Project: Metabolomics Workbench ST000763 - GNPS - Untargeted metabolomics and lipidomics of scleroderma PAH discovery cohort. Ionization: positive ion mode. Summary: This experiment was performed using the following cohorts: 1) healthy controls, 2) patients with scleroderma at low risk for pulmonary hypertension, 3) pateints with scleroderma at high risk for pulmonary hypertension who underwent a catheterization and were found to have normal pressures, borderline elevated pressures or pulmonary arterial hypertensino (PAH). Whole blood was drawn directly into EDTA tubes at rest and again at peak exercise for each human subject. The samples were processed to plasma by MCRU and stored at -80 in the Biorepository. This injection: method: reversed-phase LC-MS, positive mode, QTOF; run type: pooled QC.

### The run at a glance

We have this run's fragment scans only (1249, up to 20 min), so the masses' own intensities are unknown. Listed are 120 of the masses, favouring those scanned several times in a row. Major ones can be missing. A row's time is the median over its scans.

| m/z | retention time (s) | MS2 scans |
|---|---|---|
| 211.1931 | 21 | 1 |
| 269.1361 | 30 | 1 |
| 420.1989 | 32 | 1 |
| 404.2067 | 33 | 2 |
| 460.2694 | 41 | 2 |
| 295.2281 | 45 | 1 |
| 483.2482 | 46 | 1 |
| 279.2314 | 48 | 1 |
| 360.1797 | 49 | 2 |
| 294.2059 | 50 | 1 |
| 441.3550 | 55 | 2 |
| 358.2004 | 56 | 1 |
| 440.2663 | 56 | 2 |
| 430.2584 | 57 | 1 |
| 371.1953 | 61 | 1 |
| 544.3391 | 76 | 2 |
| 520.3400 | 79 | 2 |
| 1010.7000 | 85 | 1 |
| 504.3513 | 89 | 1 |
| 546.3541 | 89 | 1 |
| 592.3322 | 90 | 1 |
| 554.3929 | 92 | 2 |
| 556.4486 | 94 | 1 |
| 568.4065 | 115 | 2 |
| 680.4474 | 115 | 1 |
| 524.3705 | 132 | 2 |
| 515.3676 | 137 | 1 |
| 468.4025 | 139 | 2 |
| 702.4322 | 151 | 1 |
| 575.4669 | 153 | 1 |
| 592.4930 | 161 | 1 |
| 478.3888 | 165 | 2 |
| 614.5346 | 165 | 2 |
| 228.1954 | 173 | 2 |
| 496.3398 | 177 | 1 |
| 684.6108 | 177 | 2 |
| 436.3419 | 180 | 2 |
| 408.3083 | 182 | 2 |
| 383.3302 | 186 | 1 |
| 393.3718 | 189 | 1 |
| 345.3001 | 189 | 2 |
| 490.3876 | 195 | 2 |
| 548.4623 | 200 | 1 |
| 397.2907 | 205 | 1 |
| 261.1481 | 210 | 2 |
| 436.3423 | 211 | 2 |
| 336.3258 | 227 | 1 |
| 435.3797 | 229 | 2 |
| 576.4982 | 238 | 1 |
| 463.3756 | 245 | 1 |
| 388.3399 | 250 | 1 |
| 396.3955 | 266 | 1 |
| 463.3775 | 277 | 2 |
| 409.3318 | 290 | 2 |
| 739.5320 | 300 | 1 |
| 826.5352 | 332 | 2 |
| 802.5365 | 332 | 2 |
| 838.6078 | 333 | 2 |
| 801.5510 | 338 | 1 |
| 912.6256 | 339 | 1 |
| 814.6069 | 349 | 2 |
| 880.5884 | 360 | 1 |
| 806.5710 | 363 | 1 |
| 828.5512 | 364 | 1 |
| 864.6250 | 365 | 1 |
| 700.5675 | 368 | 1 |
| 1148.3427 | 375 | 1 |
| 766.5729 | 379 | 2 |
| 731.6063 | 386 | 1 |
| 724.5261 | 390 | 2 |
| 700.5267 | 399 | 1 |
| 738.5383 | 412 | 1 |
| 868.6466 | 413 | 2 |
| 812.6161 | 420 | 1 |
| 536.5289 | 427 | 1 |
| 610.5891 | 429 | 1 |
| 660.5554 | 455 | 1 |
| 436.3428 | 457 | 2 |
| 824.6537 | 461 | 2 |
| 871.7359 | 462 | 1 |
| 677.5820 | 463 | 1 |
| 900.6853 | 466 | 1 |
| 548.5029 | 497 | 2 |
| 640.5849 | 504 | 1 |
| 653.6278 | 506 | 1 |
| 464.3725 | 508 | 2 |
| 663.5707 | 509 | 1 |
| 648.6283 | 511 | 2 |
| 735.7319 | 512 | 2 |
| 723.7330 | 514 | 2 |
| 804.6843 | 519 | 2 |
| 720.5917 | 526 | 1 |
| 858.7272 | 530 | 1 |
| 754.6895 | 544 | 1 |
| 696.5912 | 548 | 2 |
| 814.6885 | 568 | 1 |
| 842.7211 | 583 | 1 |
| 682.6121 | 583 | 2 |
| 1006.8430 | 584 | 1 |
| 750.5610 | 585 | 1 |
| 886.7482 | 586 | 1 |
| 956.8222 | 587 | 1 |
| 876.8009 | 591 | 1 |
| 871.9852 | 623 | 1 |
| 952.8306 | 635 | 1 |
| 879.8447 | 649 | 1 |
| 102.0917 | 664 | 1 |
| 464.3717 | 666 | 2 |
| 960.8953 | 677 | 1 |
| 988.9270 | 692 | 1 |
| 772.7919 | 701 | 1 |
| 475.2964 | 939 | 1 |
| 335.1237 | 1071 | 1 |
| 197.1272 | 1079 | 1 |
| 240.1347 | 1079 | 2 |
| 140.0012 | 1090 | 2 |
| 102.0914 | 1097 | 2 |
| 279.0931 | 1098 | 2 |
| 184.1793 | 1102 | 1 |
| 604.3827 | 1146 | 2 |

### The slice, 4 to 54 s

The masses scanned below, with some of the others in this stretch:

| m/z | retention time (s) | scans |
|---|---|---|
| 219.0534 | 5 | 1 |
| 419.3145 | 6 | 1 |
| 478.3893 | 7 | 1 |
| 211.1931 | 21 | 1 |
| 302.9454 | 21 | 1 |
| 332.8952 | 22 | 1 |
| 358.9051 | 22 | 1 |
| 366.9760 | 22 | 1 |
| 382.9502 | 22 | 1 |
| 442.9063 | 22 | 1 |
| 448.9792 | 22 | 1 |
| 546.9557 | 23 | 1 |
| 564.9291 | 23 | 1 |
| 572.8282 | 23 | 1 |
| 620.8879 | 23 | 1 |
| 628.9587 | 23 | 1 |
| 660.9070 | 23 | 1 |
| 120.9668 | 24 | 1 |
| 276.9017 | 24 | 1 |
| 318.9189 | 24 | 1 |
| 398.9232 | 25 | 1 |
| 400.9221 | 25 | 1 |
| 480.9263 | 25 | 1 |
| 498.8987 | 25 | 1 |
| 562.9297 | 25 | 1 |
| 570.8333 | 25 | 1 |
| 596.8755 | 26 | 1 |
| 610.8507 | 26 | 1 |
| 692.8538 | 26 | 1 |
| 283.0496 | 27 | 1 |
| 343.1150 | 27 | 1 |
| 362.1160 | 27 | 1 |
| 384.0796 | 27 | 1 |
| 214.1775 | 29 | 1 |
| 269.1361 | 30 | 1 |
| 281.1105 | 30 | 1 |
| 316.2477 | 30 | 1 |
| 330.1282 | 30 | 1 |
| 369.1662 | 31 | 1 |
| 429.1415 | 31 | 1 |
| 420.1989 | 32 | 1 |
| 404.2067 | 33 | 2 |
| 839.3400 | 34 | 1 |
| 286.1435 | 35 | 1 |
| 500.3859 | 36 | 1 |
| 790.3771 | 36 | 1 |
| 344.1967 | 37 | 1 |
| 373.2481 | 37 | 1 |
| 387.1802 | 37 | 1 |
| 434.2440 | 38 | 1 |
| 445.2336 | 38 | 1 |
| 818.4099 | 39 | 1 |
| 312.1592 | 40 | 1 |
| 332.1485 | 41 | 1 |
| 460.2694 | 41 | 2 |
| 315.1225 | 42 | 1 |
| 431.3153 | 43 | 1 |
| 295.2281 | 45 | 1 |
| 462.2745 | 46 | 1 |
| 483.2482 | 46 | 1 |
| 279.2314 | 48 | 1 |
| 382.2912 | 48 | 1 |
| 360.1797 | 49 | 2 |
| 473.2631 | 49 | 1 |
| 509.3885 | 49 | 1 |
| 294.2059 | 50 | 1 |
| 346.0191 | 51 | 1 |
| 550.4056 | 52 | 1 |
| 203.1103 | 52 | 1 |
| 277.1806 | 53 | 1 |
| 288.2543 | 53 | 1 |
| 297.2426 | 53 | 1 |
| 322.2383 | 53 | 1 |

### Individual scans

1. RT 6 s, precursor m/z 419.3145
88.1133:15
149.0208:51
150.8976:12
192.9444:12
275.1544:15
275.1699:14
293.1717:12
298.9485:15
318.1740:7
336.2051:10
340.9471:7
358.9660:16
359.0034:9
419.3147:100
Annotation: C26H43O4+; most likely C26H42O4 as [M+H]+. No structure assigned.

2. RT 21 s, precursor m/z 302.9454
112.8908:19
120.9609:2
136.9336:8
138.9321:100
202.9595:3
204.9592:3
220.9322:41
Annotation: Reads as inorganic or metal-containing ion. Estimated probability 0.80.

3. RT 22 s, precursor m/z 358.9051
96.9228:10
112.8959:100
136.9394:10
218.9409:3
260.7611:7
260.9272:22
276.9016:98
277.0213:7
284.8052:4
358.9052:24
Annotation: Reads as inorganic or metal-containing ion. Estimated probability 0.80.

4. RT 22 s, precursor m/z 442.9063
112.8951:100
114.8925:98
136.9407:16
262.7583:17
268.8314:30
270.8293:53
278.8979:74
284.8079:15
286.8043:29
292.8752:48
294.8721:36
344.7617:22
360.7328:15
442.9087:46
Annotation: Reads as inorganic or metal-containing ion. Estimated probability 0.80.

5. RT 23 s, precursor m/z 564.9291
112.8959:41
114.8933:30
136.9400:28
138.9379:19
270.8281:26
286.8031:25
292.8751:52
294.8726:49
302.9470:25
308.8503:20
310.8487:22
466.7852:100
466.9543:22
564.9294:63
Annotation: Reads as inorganic or metal-containing ion. Estimated probability 0.80.

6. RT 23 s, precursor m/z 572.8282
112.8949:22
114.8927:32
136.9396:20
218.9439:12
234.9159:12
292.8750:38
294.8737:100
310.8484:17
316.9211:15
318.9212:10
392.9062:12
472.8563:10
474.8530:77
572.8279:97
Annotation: Reads as inorganic or metal-containing ion. Estimated probability 0.80.

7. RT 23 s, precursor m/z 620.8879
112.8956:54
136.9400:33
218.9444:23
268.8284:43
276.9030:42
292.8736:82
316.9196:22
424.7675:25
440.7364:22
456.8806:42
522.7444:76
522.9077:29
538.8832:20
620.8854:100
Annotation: Reads as inorganic or metal-containing ion. Estimated probability 0.80.

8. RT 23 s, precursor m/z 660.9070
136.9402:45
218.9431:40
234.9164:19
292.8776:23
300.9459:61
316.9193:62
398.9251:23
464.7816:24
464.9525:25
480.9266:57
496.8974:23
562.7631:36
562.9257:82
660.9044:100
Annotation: Reads as inorganic or metal-containing ion. Estimated probability 0.80.

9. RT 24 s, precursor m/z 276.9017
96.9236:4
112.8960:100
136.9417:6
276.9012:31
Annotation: Likely salt cluster ion: C4H6O4ClNa2K2+. Estimated probability 0.95.

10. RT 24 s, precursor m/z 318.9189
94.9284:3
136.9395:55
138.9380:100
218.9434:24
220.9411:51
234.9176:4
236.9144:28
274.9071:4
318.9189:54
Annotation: Reads as inorganic or metal-containing ion. Estimated probability 0.80.

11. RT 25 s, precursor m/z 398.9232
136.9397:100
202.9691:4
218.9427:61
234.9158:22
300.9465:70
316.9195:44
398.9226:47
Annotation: Reads as inorganic or metal-containing ion. Estimated probability 0.80.

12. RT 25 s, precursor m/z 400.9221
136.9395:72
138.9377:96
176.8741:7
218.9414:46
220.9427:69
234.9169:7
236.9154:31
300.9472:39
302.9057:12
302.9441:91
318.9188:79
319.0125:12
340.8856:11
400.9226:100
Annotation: Reads as inorganic or metal-containing ion. Estimated probability 0.80.

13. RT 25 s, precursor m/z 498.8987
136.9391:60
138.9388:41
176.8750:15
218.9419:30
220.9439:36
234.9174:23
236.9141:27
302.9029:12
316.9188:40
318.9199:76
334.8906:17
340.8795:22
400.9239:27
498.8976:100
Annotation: Reads as salt cluster ion. Estimated probability 0.80.

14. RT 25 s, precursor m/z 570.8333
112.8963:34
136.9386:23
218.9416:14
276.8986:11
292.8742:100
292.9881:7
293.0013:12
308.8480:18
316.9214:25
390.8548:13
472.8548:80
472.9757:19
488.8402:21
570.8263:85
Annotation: Reads as inorganic or metal-containing ion. Estimated probability 0.80.

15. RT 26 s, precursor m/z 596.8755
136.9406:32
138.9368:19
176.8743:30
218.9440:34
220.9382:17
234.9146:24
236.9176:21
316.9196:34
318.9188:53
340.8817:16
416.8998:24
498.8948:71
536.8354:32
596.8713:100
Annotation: Reads as inorganic or metal-containing ion. Estimated probability 0.80.

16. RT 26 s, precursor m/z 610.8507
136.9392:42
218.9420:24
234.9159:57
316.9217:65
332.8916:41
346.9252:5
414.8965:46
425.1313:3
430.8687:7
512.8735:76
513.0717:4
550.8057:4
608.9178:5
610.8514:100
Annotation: Reads as inorganic or metal-containing ion. Estimated probability 0.80.

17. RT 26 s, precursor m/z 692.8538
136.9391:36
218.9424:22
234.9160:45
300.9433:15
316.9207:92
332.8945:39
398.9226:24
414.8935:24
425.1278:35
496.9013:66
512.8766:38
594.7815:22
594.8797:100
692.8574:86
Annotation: Reads as inorganic or metal-containing ion. Estimated probability 0.80.

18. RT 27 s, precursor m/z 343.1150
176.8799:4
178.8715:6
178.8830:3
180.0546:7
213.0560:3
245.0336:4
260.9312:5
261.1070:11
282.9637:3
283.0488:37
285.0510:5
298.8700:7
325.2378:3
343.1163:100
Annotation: Ion formula C17H20NaO6+; adduct and structure open. Another ion of the same compound would help confirm this.

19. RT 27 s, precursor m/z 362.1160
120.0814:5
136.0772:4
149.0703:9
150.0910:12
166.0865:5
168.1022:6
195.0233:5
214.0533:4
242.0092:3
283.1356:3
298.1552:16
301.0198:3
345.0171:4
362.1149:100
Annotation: Likely Omeprazole sulfone, COc1ccc2nc(S(=O)(=O)Cc3ncc(C)c(OC)c3C)[nH]c2c1 (C17H19N3O4S, [M+H]+). Estimated probability 0.85. Likely class: Benzimidazoles.
Chance of each structure for C17H19N3O4S [M+H]+: Omeprazole sulfone, COc1ccc2nc(S(=O)(=O)Cc3ncc(C)c(OC)c3C)[nH]c2c1 (85%); not listed (15%)
Annotated peaks: m/z 120.0814 C8H10N+; m/z 149.0703 C8H9N2O+ (piece *c1nc2ccc(OC)cc2[nH]1); m/z 150.0910 C9H12NO+ (piece *Cc1ncc(C)c(OC)c1C); m/z 166.0865 C9H12NO2+ loss of C8H8N2O2S; m/z 168.1022 C9H14NO2+ loss of C8H6N2O2S; m/z 214.0533 C9H12NO3S+ (piece *S(=O)(=O)Cc1ncc(C)c(OC)c1C); m/z 298.1552 C17H20N3O2+ loss of O2S; m/z 362.1149 precursor

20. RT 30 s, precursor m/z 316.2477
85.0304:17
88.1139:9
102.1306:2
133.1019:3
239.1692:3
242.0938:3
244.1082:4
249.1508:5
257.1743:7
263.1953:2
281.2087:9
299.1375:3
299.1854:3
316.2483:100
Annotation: Ion formula C17H34NO4+; adduct and structure open. This scan alone may not settle the call.

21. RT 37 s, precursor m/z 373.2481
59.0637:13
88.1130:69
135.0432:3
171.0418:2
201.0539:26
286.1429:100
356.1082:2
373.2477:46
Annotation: Ranked ion formulas (unconfirmed): C22H33N2O3+ 0.71. The first would be C22H32N2O3 as [M+H]+. Assuming C22H33N2O3+: peaks explained: 286.1429 C17H20NO3+, 201.0539 C12H9O3+, 88.1130 C5H14N+.

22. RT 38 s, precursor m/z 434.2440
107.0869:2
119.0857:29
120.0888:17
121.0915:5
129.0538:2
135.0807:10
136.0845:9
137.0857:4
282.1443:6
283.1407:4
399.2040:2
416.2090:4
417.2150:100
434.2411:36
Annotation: Ion formula probably C26H32N3O3+. This scan alone may not settle the call.

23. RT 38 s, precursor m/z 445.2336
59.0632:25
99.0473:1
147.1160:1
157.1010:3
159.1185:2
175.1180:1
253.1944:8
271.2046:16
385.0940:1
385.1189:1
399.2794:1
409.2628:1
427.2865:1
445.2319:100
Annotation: Ion formula C24H33N2O6+; adduct and structure open. Another ion of the same compound would help confirm this. Estimated probability 0.92.
Annotated peaks: m/z 157.1010 C12H13+; m/z 253.1944 C19H25+ loss of C5H8N2O6; m/z 271.2046 C19H27O+ loss of C5H6N2O5; m/z 445.2319 precursor

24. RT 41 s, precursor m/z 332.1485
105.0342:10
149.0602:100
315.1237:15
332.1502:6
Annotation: Likely Diethylene glycol dibenzoate, O=C(OCCOCCOC(=O)c1ccccc1)c1ccccc1 (C18H18O5, [M+NH4]+). Estimated probability 0.87. Likely class: Benzene and substituted derivatives.
Chance of each structure for C18H18O5 [M+NH4]+: Diethylene glycol dibenzoate, O=C(OCCOCCOC(=O)c1ccccc1)c1ccccc1 (87%); not listed (13%)
Annotated peaks: m/z 105.0342 C7H5O+ benzoyl; m/z 149.0602 C9H9O2+ (piece *CCOC(=O)c1ccccc1); m/z 315.1237 C18H19O5+ loss of NH3; m/z 332.1502 precursor

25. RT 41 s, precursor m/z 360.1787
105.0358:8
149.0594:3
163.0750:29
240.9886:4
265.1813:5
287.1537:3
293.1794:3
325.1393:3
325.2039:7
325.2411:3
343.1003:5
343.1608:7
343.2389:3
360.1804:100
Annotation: Ion formula probably C20H26NO5+. This scan alone may not settle the call.

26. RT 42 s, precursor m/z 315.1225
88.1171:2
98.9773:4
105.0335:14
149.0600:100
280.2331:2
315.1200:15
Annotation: Comes out with scan 24, and the two masses fit one molecule, C18H18O5, as [M+NH4]+ there and [M+H]+ here. Likely Diethylene glycol dibenzoate, O=C(OCCOCCOC(=O)c1ccccc1)c1ccccc1 (C18H18O5, [M+H]+). Estimated probability 0.88. Likely class: Benzene and substituted derivatives.
Chance of each structure for C18H18O5 [M+H]+: Diethylene glycol dibenzoate, O=C(OCCOCCOC(=O)c1ccccc1)c1ccccc1 (88%); not listed (12%)
Annotated peaks: m/z 105.0335 C7H5O+ benzoyl; m/z 149.0600 C9H9O2+ (piece *CCOC(=O)c1ccccc1); m/z 315.1200 precursor

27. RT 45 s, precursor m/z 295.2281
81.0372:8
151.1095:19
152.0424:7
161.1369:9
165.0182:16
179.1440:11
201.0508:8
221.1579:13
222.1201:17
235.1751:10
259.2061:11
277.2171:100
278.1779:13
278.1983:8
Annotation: Losses from the precursor: H2O to 277.2171. Ranked ion formulas (unconfirmed): C18H31O3+ 0.67. The first would be C18H30O3 as [M+H]+. Assuming C18H31O3+: assigned ions: 277.2171 C18H29O2+, 259.2061 C18H27O+, 179.1440 C12H19O+. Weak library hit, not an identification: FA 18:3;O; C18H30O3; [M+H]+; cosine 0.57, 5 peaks.

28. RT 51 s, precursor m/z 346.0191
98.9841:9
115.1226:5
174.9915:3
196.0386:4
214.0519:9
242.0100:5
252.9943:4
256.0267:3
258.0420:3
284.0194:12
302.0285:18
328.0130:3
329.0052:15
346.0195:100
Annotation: Reads as metal adduct ion. Estimated probability 0.65.

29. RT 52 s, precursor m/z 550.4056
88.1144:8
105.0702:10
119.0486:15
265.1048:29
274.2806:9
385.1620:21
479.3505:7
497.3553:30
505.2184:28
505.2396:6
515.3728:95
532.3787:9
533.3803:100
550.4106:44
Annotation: Losses from the precursor: NH3 to 533.3803. Ranked ion formulas (unconfirmed): C27H56N3O8+ 0.69. Assuming C27H56N3O8+: fragments: 533.3803 C27H53N2O8+, 515.3728 C27H51N2O7+, 479.3505 C27H47N2O5+, 265.1048 C9H17N2O7+, 119.0486 C8H7O+, 105.0702 C8H9+.

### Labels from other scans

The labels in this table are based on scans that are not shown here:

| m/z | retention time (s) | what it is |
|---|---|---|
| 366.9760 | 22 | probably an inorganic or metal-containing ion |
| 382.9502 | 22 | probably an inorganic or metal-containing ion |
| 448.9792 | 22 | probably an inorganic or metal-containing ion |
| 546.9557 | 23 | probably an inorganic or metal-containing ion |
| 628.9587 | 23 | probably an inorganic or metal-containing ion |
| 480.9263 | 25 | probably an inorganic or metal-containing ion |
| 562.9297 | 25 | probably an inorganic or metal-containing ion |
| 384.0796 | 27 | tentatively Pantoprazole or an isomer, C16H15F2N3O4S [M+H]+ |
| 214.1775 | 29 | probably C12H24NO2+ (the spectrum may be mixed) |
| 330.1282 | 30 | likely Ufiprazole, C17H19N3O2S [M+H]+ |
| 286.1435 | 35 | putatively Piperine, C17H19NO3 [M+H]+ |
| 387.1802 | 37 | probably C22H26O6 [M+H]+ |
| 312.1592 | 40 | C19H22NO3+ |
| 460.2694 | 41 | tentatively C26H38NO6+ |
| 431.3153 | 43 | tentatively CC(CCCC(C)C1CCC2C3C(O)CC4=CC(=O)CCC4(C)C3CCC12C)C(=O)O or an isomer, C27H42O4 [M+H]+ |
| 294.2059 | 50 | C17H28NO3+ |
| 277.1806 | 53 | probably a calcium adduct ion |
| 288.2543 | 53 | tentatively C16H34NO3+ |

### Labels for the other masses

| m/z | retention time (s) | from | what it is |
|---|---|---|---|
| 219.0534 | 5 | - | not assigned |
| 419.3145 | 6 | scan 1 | probably C26H42O4 [M+H]+ |
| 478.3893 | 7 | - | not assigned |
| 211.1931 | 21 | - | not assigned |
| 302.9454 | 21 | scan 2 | probably an inorganic or metal-containing ion |
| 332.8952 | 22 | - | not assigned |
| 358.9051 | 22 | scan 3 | probably an inorganic or metal-containing ion |
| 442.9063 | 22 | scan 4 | probably an inorganic or metal-containing ion |
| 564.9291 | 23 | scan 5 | probably an inorganic or metal-containing ion |
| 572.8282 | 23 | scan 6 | probably an inorganic or metal-containing ion |
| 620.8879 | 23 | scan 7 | probably an inorganic or metal-containing ion |
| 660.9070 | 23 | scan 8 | probably an inorganic or metal-containing ion |
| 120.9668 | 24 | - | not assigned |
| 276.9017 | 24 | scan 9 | probably a salt cluster ion |
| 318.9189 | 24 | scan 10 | probably an inorganic or metal-containing ion |
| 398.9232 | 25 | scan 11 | probably an inorganic or metal-containing ion |
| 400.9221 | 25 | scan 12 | probably an inorganic or metal-containing ion |
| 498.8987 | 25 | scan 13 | probably a salt cluster ion |
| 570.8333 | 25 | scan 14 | probably an inorganic or metal-containing ion |
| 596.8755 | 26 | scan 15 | probably an inorganic or metal-containing ion |
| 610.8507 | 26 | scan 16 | probably an inorganic or metal-containing ion |
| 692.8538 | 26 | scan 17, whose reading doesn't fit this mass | not assigned |
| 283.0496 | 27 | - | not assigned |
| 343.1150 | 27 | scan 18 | probably C17H20NaO6+ |
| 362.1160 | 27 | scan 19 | likely Omeprazole sulfone, C17H19N3O4S [M+H]+ |
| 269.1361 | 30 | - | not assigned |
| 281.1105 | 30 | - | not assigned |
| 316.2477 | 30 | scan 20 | probably C17H34NO4+ |
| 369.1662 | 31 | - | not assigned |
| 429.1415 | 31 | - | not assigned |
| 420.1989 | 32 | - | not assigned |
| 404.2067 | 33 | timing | probably [M+NH4]+ of the molecule that gives 387.1802 (C22H26O6) |
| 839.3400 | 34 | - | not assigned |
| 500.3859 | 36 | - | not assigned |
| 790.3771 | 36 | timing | probably [2M+NH4]+ of the molecule that gives 387.1802 (C22H26O6) |
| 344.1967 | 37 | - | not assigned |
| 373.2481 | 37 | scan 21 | not assigned |
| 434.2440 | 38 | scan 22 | tentatively C26H32N3O3+ |
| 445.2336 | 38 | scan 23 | probably C24H33N2O6+ |
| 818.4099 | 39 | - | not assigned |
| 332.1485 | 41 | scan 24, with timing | probably [M+NH4]+ of the molecule that gives 315.1225 (likely Diethylene glycol dibenzoate), usually a lab contaminant |
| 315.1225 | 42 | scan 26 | likely Diethylene glycol dibenzoate, C18H18O5 [M+H]+, usually a lab contaminant |
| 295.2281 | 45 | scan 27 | not assigned |
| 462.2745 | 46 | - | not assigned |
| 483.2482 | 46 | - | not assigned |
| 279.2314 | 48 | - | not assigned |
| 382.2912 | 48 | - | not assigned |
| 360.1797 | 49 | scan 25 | tentatively C20H26NO5+ |
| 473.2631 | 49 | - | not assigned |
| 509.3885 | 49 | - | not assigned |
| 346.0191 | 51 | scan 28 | probably a metal adduct ion |
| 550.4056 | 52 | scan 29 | not assigned |
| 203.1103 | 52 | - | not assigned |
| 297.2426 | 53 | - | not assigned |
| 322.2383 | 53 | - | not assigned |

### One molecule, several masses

- At 37 s, 3 masses probably come from one molecule, C22H26O6: 387.1802 [M+H]+, 404.2067 [M+NH4]+ and 790.3771 [2M+NH4]+.
- At 42 s, 2 masses probably come from one molecule, likely Diethylene glycol dibenzoate (C18H18O5), usually a lab contaminant: 315.1225 [M+H]+ and 332.1485 [M+NH4]+.